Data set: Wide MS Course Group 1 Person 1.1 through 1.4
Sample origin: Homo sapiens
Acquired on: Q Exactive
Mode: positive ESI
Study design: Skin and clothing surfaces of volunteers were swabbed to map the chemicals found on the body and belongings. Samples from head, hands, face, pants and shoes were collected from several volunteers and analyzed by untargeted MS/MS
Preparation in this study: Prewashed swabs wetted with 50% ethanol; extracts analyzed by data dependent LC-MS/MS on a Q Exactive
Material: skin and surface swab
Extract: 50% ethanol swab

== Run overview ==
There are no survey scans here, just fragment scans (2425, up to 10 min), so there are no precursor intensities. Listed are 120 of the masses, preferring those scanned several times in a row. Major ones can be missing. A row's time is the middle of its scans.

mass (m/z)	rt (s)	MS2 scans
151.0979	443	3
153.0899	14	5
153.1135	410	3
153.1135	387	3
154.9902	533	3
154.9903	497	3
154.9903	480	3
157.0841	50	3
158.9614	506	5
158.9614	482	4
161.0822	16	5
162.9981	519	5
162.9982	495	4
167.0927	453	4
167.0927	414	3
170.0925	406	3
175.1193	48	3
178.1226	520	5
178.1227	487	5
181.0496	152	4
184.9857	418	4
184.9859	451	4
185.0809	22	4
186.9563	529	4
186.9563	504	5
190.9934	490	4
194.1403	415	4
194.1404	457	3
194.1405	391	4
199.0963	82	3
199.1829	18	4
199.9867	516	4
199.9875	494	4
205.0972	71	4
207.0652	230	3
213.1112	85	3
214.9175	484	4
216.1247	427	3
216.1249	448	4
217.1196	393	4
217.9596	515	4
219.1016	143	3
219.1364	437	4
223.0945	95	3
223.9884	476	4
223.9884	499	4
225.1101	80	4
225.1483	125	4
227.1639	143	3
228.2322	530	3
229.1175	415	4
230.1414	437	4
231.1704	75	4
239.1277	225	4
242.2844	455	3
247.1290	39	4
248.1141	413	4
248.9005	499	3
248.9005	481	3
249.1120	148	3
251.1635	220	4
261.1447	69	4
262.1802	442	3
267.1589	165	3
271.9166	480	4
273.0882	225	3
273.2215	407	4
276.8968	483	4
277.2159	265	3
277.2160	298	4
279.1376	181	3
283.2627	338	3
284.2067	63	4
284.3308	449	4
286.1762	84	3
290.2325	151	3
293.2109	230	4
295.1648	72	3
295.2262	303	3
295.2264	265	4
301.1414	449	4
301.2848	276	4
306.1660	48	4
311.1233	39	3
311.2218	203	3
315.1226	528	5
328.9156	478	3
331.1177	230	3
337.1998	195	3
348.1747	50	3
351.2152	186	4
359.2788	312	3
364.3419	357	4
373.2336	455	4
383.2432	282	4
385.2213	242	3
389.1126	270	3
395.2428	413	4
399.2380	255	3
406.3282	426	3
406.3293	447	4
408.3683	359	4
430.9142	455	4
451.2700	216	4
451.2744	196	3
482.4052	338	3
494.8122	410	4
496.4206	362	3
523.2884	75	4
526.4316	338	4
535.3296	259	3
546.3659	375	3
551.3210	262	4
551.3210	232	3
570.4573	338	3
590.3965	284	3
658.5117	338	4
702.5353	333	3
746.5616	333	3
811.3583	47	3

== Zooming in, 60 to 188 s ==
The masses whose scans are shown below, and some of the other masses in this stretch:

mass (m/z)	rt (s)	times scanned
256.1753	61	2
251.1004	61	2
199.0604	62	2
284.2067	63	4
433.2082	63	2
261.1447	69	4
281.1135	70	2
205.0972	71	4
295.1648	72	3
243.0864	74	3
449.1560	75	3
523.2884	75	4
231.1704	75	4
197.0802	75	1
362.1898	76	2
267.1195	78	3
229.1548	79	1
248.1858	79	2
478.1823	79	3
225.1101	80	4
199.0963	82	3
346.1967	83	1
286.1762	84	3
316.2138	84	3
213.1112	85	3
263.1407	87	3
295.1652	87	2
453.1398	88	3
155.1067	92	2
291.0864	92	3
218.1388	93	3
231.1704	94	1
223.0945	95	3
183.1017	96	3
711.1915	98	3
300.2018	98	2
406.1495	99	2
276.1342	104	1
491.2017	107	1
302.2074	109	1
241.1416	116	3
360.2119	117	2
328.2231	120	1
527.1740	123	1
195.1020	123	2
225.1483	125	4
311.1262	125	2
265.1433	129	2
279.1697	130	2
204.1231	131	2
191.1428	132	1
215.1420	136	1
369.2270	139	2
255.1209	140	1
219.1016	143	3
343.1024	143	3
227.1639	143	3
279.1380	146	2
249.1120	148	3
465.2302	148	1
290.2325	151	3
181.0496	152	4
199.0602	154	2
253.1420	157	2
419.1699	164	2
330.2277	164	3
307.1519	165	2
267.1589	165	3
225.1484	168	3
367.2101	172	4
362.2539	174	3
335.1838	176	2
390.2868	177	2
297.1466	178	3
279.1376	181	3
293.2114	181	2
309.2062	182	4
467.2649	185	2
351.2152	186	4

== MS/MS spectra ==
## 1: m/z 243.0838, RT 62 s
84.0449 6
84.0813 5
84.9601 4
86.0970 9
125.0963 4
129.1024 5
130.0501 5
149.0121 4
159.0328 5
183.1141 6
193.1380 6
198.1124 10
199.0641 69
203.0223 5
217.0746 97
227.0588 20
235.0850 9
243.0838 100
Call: Tentative composition C9H16NaO6+. This ion alone may not settle the call. Some main peaks are unassigned, so the spectrum may be mixed.

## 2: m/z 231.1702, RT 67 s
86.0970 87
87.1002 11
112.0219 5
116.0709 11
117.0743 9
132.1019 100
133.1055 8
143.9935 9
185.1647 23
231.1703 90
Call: Losses from the precursor: CH2O2 to 185.1647. [M+H]+ of C11H22N2O3; a weak lead is ValylIsoleucine, CCC(C)C(NC(=O)C(N)C(C)C)C(=O)O or something close to it. Estimated probability 0.50. Class: Carboxylic acids and derivatives.
Chance of each structure for C11H22N2O3 [M+H]+:
  Valylleucine, CC(C)CC(NC(=O)C(N)C(C)C)C(=O)O, p=0.07
  ValylIsoleucine, CCC(C)C(NC(=O)C(N)C(C)C)C(=O)O, p=0.07
  Leucylvaline, CC(C)CC(N)C(=O)NC(C(=O)O)C(C)C, p=0.05
  CCCCNCC(=O)NC(C(=O)O)C(C)C, p=0.03
  2-(5-aminopentanoylamino)-4-methylpentanoic acid, CC(C)CC(NC(=O)CCCCN)C(=O)O, p=0.03
  other, p=0.75

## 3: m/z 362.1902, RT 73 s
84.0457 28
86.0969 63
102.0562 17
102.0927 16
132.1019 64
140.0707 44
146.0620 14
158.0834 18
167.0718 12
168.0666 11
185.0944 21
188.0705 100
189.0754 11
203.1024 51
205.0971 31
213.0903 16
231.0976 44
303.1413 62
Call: Fragments with one fitting formula: 140.0707 C7H10NO2+, 132.1019 C6H14NO2+, 86.0969 C5H12N+. Often a marker: 86.0969 (leucine or isoleucine immonium); isomers are possible.

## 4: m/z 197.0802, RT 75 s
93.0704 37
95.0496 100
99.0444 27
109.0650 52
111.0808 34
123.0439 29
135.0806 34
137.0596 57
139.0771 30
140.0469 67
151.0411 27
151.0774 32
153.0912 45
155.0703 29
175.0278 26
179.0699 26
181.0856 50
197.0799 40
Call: Losses from the precursor: C2H2O to 155.0703, CO2 to 153.0912, C2H4O2 to 137.0596, C3H2O3 to 111.0808. Fragments with one fitting formula: 135.0806 C9H11O+, 111.0808 C7H11O+, 109.0650 C7H9O+, 95.0496 C6H7O+, 93.0704 C7H9+.

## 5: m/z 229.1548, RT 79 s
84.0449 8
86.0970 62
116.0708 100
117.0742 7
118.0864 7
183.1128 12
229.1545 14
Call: C11H21N2O3+; most likely C11H20N2O3 as [M+H]+. No structure assigned. Estimated probability 0.96. Class: Carboxylic acids and derivatives.
Chance of each structure for C11H20N2O3 [M+H]+:
  Leucylproline, CC(C)CC(N)C(=O)N1CCCC1C(=O)O, p=0.07
  H-Ile-Pro-OH, CCC(C)C(N)C(=O)N1CCCC1C(=O)O, p=0.04
  other, p=0.89

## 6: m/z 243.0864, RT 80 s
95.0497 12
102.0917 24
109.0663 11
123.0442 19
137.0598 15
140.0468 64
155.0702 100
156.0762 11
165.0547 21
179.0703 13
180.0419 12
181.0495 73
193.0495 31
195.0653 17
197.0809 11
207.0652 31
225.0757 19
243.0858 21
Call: C11H15O6+; most likely C11H14O6 as [M+H]+. No structure assigned. Estimated probability 0.97.
Chance of each structure for C11H14O6 [M+H]+:
  2,3-dihydroxy-1-(4-hydroxy-3,5-dimethoxyphenyl)propan-1-one, COc1cc(C(=O)C(O)CO)cc(OC)c1O, p=0.48
  methyl 2-hydroxy-2-(4-hydroxy-3,5-dimethoxyphenyl)acetate, COC(=O)C(O)c1cc(OC)c(O)c(OC)c1, p=0.04
  other, p=0.48

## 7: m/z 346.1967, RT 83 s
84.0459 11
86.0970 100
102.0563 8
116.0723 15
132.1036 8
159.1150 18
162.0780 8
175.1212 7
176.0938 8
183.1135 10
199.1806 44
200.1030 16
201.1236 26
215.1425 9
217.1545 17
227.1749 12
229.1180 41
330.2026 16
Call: C15H28N3O6+; most likely C15H27N3O6 as [M+H]+. No structure assigned. Estimated probability 0.96.

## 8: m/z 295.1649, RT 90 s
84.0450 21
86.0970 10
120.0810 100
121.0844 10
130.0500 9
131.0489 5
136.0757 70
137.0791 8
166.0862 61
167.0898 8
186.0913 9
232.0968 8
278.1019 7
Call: C15H23N2O4+; most likely C15H22N2O4 as [M+H]+. No structure assigned. Estimated probability 0.97.
Chance of each structure for C15H22N2O4 [M+H]+:
  H-Tyr-Ile-OH, CCC(C)C(NC(=O)C(N)Cc1ccc(O)cc1)C(=O)O, p=0.14
  H-Tyr-Leu-OH, CC(C)CC(NC(=O)C(N)Cc1ccc(O)cc1)C(=O)O, p=0.13
  other, p=0.73

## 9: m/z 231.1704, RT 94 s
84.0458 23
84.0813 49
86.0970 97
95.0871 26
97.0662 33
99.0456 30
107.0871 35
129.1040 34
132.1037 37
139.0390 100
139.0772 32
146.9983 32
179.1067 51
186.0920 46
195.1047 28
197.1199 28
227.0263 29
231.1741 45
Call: The ion is C11H23N2O3+. A better scan would help confirm this. Some main peaks are unassigned, so the spectrum may be mixed.

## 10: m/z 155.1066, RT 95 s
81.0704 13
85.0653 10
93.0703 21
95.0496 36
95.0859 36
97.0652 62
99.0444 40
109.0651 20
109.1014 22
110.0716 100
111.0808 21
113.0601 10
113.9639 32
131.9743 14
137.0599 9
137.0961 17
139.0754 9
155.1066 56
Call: Losses from the precursor: CH2O2 to 109.1014, C2H6O to 109.0651, C4H8 to 99.0444, C2H4O2 to 95.0859. The ion is C9H15O2+. Possibly formed in the source. Estimated probability 1.00.

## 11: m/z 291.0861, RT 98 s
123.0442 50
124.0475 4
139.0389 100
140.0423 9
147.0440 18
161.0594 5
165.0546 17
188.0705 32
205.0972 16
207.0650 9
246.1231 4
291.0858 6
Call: Likely epicatechin, Oc1cc(O)c2c(c1)OC(c1ccc(O)c(O)c1)C(O)C2 (C15H14O6, [M+H]+). Estimated probability 0.81. Class: Flavonoids.
Chance of each structure for C15H14O6 [M+H]+:
  epicatechin, Oc1cc(O)c2c(c1)OC(c1ccc(O)c(O)c1)C(O)C2, p=0.81
  other, p=0.19

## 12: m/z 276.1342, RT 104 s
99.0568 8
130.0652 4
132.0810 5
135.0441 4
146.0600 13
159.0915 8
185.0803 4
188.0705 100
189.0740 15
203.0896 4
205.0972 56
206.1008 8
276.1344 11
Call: Likely Alanyl-tryptophan, CC(N)C(=O)NC(Cc1c[nH]c2ccccc12)C(=O)O or a close isomer (C14H17N3O3, [M+H]+). Estimated probability 0.72.

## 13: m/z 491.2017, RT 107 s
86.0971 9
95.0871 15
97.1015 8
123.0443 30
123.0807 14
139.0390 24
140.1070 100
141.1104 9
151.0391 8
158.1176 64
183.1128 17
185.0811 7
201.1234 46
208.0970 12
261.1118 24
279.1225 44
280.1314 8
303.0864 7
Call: C24H31N2O9+; most likely C24H30N2O9 as [M+H]+. No structure assigned. Estimated probability 0.81.

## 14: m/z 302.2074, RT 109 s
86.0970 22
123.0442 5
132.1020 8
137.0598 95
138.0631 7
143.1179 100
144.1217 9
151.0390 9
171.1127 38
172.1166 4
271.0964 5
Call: C14H28N3O4+; most likely C14H27N3O4 as [M+H]+. No structure assigned. Estimated probability 0.89.
Chance of each structure for C14H27N3O4 [M+H]+:
  Ala-Val-Leu, CC(C)CC(NC(=O)C(NC(=O)C(C)N)C(C)C)C(=O)O, p=0.18
  Ala-Val-Ile, CCC(C)C(NC(=O)C(NC(=O)C(C)N)C(C)C)C(=O)O, p=0.09
  other, p=0.73

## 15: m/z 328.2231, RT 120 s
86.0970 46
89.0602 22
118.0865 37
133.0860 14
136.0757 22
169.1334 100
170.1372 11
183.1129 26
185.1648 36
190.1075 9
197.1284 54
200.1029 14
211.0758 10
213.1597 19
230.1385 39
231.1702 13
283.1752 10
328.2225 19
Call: C16H30N3O4+; most likely C16H29N3O4 as [M+H]+. No structure assigned. Estimated probability 0.79.
Chance of each structure for C16H29N3O4 [M+H]+:
  Pro-Val-Ile, CCC(C)C(NC(=O)C(NC(=O)C1CCCN1)C(C)C)C(=O)O, p=0.21
  other, p=0.79

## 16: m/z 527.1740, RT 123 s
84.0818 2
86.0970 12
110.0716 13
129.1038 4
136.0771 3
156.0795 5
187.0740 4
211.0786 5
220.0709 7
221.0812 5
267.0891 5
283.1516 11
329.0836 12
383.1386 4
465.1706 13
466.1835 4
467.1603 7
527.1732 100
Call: Fragments with one fitting formula: 86.0970 C5H12N+.

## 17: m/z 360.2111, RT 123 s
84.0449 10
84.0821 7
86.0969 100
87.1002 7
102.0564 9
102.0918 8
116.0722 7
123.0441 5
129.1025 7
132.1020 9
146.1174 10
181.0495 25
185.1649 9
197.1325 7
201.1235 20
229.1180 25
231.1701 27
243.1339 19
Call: Fragments with one fitting formula: 146.1174 C7H16NO2+, 132.1020 C6H14NO2+, 102.0918 C5H12NO+, 86.0969 C5H12N+, 84.0449 C4H6NO+. Often a marker: 86.0969 (leucine or isoleucine immonium); isomers are possible.

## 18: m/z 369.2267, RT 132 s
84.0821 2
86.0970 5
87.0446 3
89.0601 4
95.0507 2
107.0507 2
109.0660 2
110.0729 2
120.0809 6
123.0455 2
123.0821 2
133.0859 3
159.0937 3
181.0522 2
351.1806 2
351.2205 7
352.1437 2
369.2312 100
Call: Fragments with one fitting formula: 133.0859 C6H13O3+, 120.0809 C8H10N+, 89.0601 C4H9O2+, 87.0446 C4H7O2+, 86.0970 C5H12N+. Often a marker: 133.0859 (polyethylene glycol unit), 120.0809 (phenylalanine immonium), 89.0601 (polyethylene glycol unit); isomers are possible.

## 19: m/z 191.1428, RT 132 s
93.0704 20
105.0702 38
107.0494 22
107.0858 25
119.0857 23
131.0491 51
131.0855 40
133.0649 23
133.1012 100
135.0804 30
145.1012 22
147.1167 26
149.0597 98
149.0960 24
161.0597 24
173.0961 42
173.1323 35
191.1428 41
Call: Losses from the precursor: H2O to 173.1323, C3H6 to 149.0960, C2H6O to 145.1012, C4H8 to 135.0804. Fragments with one fitting formula: 173.1323 C13H17+, 135.0804 C9H11O+, 133.1012 C10H13+, 131.0855 C10H11+, 105.0702 C8H9+.

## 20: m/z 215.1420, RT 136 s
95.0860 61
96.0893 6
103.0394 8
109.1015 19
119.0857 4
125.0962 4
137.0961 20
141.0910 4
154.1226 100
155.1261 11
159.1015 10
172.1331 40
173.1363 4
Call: Losses from the precursor: C6H6 to 137.0961. Fragments with one fitting formula: 137.0961 C9H13O+, 109.1015 C8H13+, 95.0860 C7H11+.

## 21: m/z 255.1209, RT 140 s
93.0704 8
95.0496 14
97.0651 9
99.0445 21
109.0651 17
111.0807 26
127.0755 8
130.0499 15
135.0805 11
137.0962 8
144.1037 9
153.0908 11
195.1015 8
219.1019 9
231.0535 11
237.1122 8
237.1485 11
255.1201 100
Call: Fragments with one fitting formula: 135.0805 C9H11O+, 111.0807 C7H11O+, 99.0445 C5H7O2+, 97.0651 C6H9O+, 93.0704 C7H9+.

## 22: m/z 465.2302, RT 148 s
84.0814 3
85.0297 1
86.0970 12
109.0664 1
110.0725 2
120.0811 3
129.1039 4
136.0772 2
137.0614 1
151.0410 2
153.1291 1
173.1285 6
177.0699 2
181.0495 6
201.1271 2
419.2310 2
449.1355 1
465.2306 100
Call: Fragments with one fitting formula: 173.1285 C8H17N2O2+, 120.0811 C8H10N+, 86.0970 C5H12N+, 84.0814 C5H10N+. Often a marker: 120.0811 (phenylalanine immonium), 86.0970 (leucine or isoleucine immonium), 84.0814 (lysine or pipecolate immonium); isomers are possible.

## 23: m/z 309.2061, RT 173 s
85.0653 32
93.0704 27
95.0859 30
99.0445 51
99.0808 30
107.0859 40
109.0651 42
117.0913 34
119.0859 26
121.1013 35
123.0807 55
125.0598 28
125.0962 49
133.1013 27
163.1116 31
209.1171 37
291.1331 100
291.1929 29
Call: The ion is C18H29O4+. Estimated probability 0.99.

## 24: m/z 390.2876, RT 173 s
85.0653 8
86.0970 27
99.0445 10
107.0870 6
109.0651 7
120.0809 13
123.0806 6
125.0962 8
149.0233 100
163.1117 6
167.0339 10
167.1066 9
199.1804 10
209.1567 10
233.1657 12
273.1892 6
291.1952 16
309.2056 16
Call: Fragments with one fitting formula: 125.0962 C8H13O+, 120.0809 C8H10N+, 99.0445 C5H7O2+, 86.0970 C5H12N+, 85.0653 C5H9O+. Often a marker: 86.0970 (leucine or isoleucine immonium); isomers are possible.

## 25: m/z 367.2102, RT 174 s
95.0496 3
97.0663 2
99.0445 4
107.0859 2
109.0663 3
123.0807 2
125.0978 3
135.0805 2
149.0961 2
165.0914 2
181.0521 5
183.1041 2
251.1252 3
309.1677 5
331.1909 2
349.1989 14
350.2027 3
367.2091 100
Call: Losses from the precursor: H2O to 349.1989. C18H32NaO6+; most likely C18H32O6 as [M+Na]+. No structure assigned. A better scan would help confirm this. Estimated probability 0.83.
Chance of each structure for C18H32O6 [M+Na]+:
  delta14-9-PhytoF, CCC(O)C=CC(O)C1CC(O)C(CCCCCCCC(=O)O)O1, p=0.07
  delta10-13-PhytoF, CCC1OC(C(O)C=CC(O)CCCCCCCC(=O)O)CC1O, p=0.04
  FA 18:2+4O, CCC(O)C1CC(O)C(C=CC(O)CCCCCCCC(=O)O)O1, p=0.03
  delta14-10-PhytoF, CCC(O)C=CC1OC(C(O)CCCCCCCC(=O)O)CC1O, p=0.03
  other, p=0.83

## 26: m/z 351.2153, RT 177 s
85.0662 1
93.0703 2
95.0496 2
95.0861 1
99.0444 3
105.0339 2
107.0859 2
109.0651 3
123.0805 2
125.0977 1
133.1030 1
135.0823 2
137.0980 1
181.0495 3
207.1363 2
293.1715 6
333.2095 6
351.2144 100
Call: Fragments with one fitting formula: 109.0651 C7H9O+, 107.0859 C8H11+, 99.0444 C5H7O2+, 95.0496 C6H7O+, 93.0703 C7H9+.

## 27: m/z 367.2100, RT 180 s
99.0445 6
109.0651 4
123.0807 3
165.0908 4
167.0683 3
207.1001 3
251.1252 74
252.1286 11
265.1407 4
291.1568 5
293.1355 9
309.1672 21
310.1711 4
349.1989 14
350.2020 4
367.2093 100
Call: Reads as magnesium adduct ion (MgC16H36O5Cl+). Estimated probability 0.67.

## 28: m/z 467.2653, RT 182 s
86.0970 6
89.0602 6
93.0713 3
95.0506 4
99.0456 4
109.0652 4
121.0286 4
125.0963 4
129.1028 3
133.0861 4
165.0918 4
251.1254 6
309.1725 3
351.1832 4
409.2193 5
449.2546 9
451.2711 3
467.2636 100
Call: Losses from the precursor: H2O to 449.2546. Fragments with one fitting formula: 165.0918 C10H13O2+, 133.0861 C6H13O3+, 109.0652 C7H9O+, 89.0602 C4H9O2+, 86.0970 C5H12N+. Often a marker: 133.0861 (polyethylene glycol unit), 89.0602 (polyethylene glycol unit), 86.0970 (leucine or isoleucine immonium); isomers are possible.

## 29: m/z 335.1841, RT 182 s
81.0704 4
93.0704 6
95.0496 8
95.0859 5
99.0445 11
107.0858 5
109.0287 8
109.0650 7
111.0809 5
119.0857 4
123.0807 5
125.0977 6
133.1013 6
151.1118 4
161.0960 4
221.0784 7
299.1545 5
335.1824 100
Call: Fragments with one fitting formula: 109.0650 C7H9O+, 109.0287 C6H5O2+, 99.0445 C5H7O2+, 95.0496 C6H7O+, 93.0704 C7H9+.

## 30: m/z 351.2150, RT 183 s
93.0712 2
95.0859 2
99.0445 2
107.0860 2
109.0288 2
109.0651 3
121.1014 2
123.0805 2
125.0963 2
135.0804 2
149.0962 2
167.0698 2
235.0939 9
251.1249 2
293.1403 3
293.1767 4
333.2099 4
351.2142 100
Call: Tentative composition C18H32NaO5+. Estimated probability 0.61.

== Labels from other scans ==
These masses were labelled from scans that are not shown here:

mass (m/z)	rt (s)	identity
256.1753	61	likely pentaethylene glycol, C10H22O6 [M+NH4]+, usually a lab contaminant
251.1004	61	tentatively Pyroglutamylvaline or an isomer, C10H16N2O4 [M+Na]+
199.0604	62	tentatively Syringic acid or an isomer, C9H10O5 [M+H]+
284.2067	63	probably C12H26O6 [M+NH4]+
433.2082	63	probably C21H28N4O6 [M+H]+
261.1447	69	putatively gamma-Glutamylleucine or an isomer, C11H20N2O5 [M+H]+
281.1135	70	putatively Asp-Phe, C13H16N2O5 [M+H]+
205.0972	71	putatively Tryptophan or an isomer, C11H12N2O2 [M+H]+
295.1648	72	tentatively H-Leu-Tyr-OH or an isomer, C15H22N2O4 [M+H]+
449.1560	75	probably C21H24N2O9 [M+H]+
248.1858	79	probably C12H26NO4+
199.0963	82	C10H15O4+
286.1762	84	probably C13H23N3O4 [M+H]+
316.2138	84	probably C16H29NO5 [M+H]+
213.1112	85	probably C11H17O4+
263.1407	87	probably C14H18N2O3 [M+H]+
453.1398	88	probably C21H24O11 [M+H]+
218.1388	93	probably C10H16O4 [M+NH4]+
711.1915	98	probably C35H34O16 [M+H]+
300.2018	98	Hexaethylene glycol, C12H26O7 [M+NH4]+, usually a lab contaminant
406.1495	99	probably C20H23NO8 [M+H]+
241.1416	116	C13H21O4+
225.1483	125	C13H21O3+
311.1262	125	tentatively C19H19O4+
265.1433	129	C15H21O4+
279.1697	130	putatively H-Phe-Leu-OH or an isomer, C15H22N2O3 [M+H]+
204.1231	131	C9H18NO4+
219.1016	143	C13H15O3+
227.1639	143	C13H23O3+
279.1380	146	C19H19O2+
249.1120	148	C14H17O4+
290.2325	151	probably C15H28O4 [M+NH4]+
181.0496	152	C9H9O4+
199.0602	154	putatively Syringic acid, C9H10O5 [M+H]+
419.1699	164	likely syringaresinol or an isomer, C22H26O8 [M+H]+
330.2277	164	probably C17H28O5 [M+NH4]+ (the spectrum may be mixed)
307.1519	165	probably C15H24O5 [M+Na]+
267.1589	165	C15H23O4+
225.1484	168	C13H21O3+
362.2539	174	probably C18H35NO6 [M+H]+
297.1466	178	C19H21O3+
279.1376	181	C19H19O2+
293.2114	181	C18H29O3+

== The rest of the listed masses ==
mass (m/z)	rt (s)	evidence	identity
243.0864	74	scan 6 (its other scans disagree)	probably C11H14O6 [M+H]+
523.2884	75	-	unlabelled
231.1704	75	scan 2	tentatively ValylIsoleucine or an isomer, C11H22N2O3 [M+H]+
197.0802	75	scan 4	unlabelled
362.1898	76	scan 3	unlabelled
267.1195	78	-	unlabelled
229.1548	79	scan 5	probably C11H20N2O3 [M+H]+
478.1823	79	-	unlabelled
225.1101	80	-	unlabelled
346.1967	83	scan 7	probably C15H27N3O6 [M+H]+
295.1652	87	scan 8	probably C15H22N2O4 [M+H]+
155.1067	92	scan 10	C9H15O2+
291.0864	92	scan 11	likely epicatechin, C15H14O6 [M+H]+
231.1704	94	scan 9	probably C11H23N2O3+ (the spectrum may be mixed)
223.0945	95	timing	probably [M+Na]+ of the molecule that gives 218.1388 (C10H16O4)
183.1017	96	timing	probably [M+H-H2O]+ of the molecule that gives 218.1388 (C10H16O4)
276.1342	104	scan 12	likely Alanyl-tryptophan or an isomer, C14H17N3O3 [M+H]+
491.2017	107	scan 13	probably C24H30N2O9 [M+H]+
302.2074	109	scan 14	probably C14H27N3O4 [M+H]+
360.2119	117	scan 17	unlabelled
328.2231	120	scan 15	probably C16H29N3O4 [M+H]+
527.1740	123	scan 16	unlabelled
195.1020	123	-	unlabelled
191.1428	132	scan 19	unlabelled
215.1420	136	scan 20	unlabelled
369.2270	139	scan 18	unlabelled
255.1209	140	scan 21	unlabelled
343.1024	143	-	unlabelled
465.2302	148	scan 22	unlabelled
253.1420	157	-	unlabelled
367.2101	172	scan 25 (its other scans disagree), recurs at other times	probably C18H32O6 [M+Na]+ (perhaps background, or a peak's tail)
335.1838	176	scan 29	unlabelled
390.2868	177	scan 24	unlabelled
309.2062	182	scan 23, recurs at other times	C18H29O4+ (perhaps background, or a peak's tail)
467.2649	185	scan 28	unlabelled
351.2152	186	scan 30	tentatively C18H32NaO5+

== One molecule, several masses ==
- At 93 s, 3 masses probably come from one molecule, C10H16O4: 218.1388 [M+NH4]+, 223.0945 [M+Na]+ and 183.1017 [M+H-H2O]+.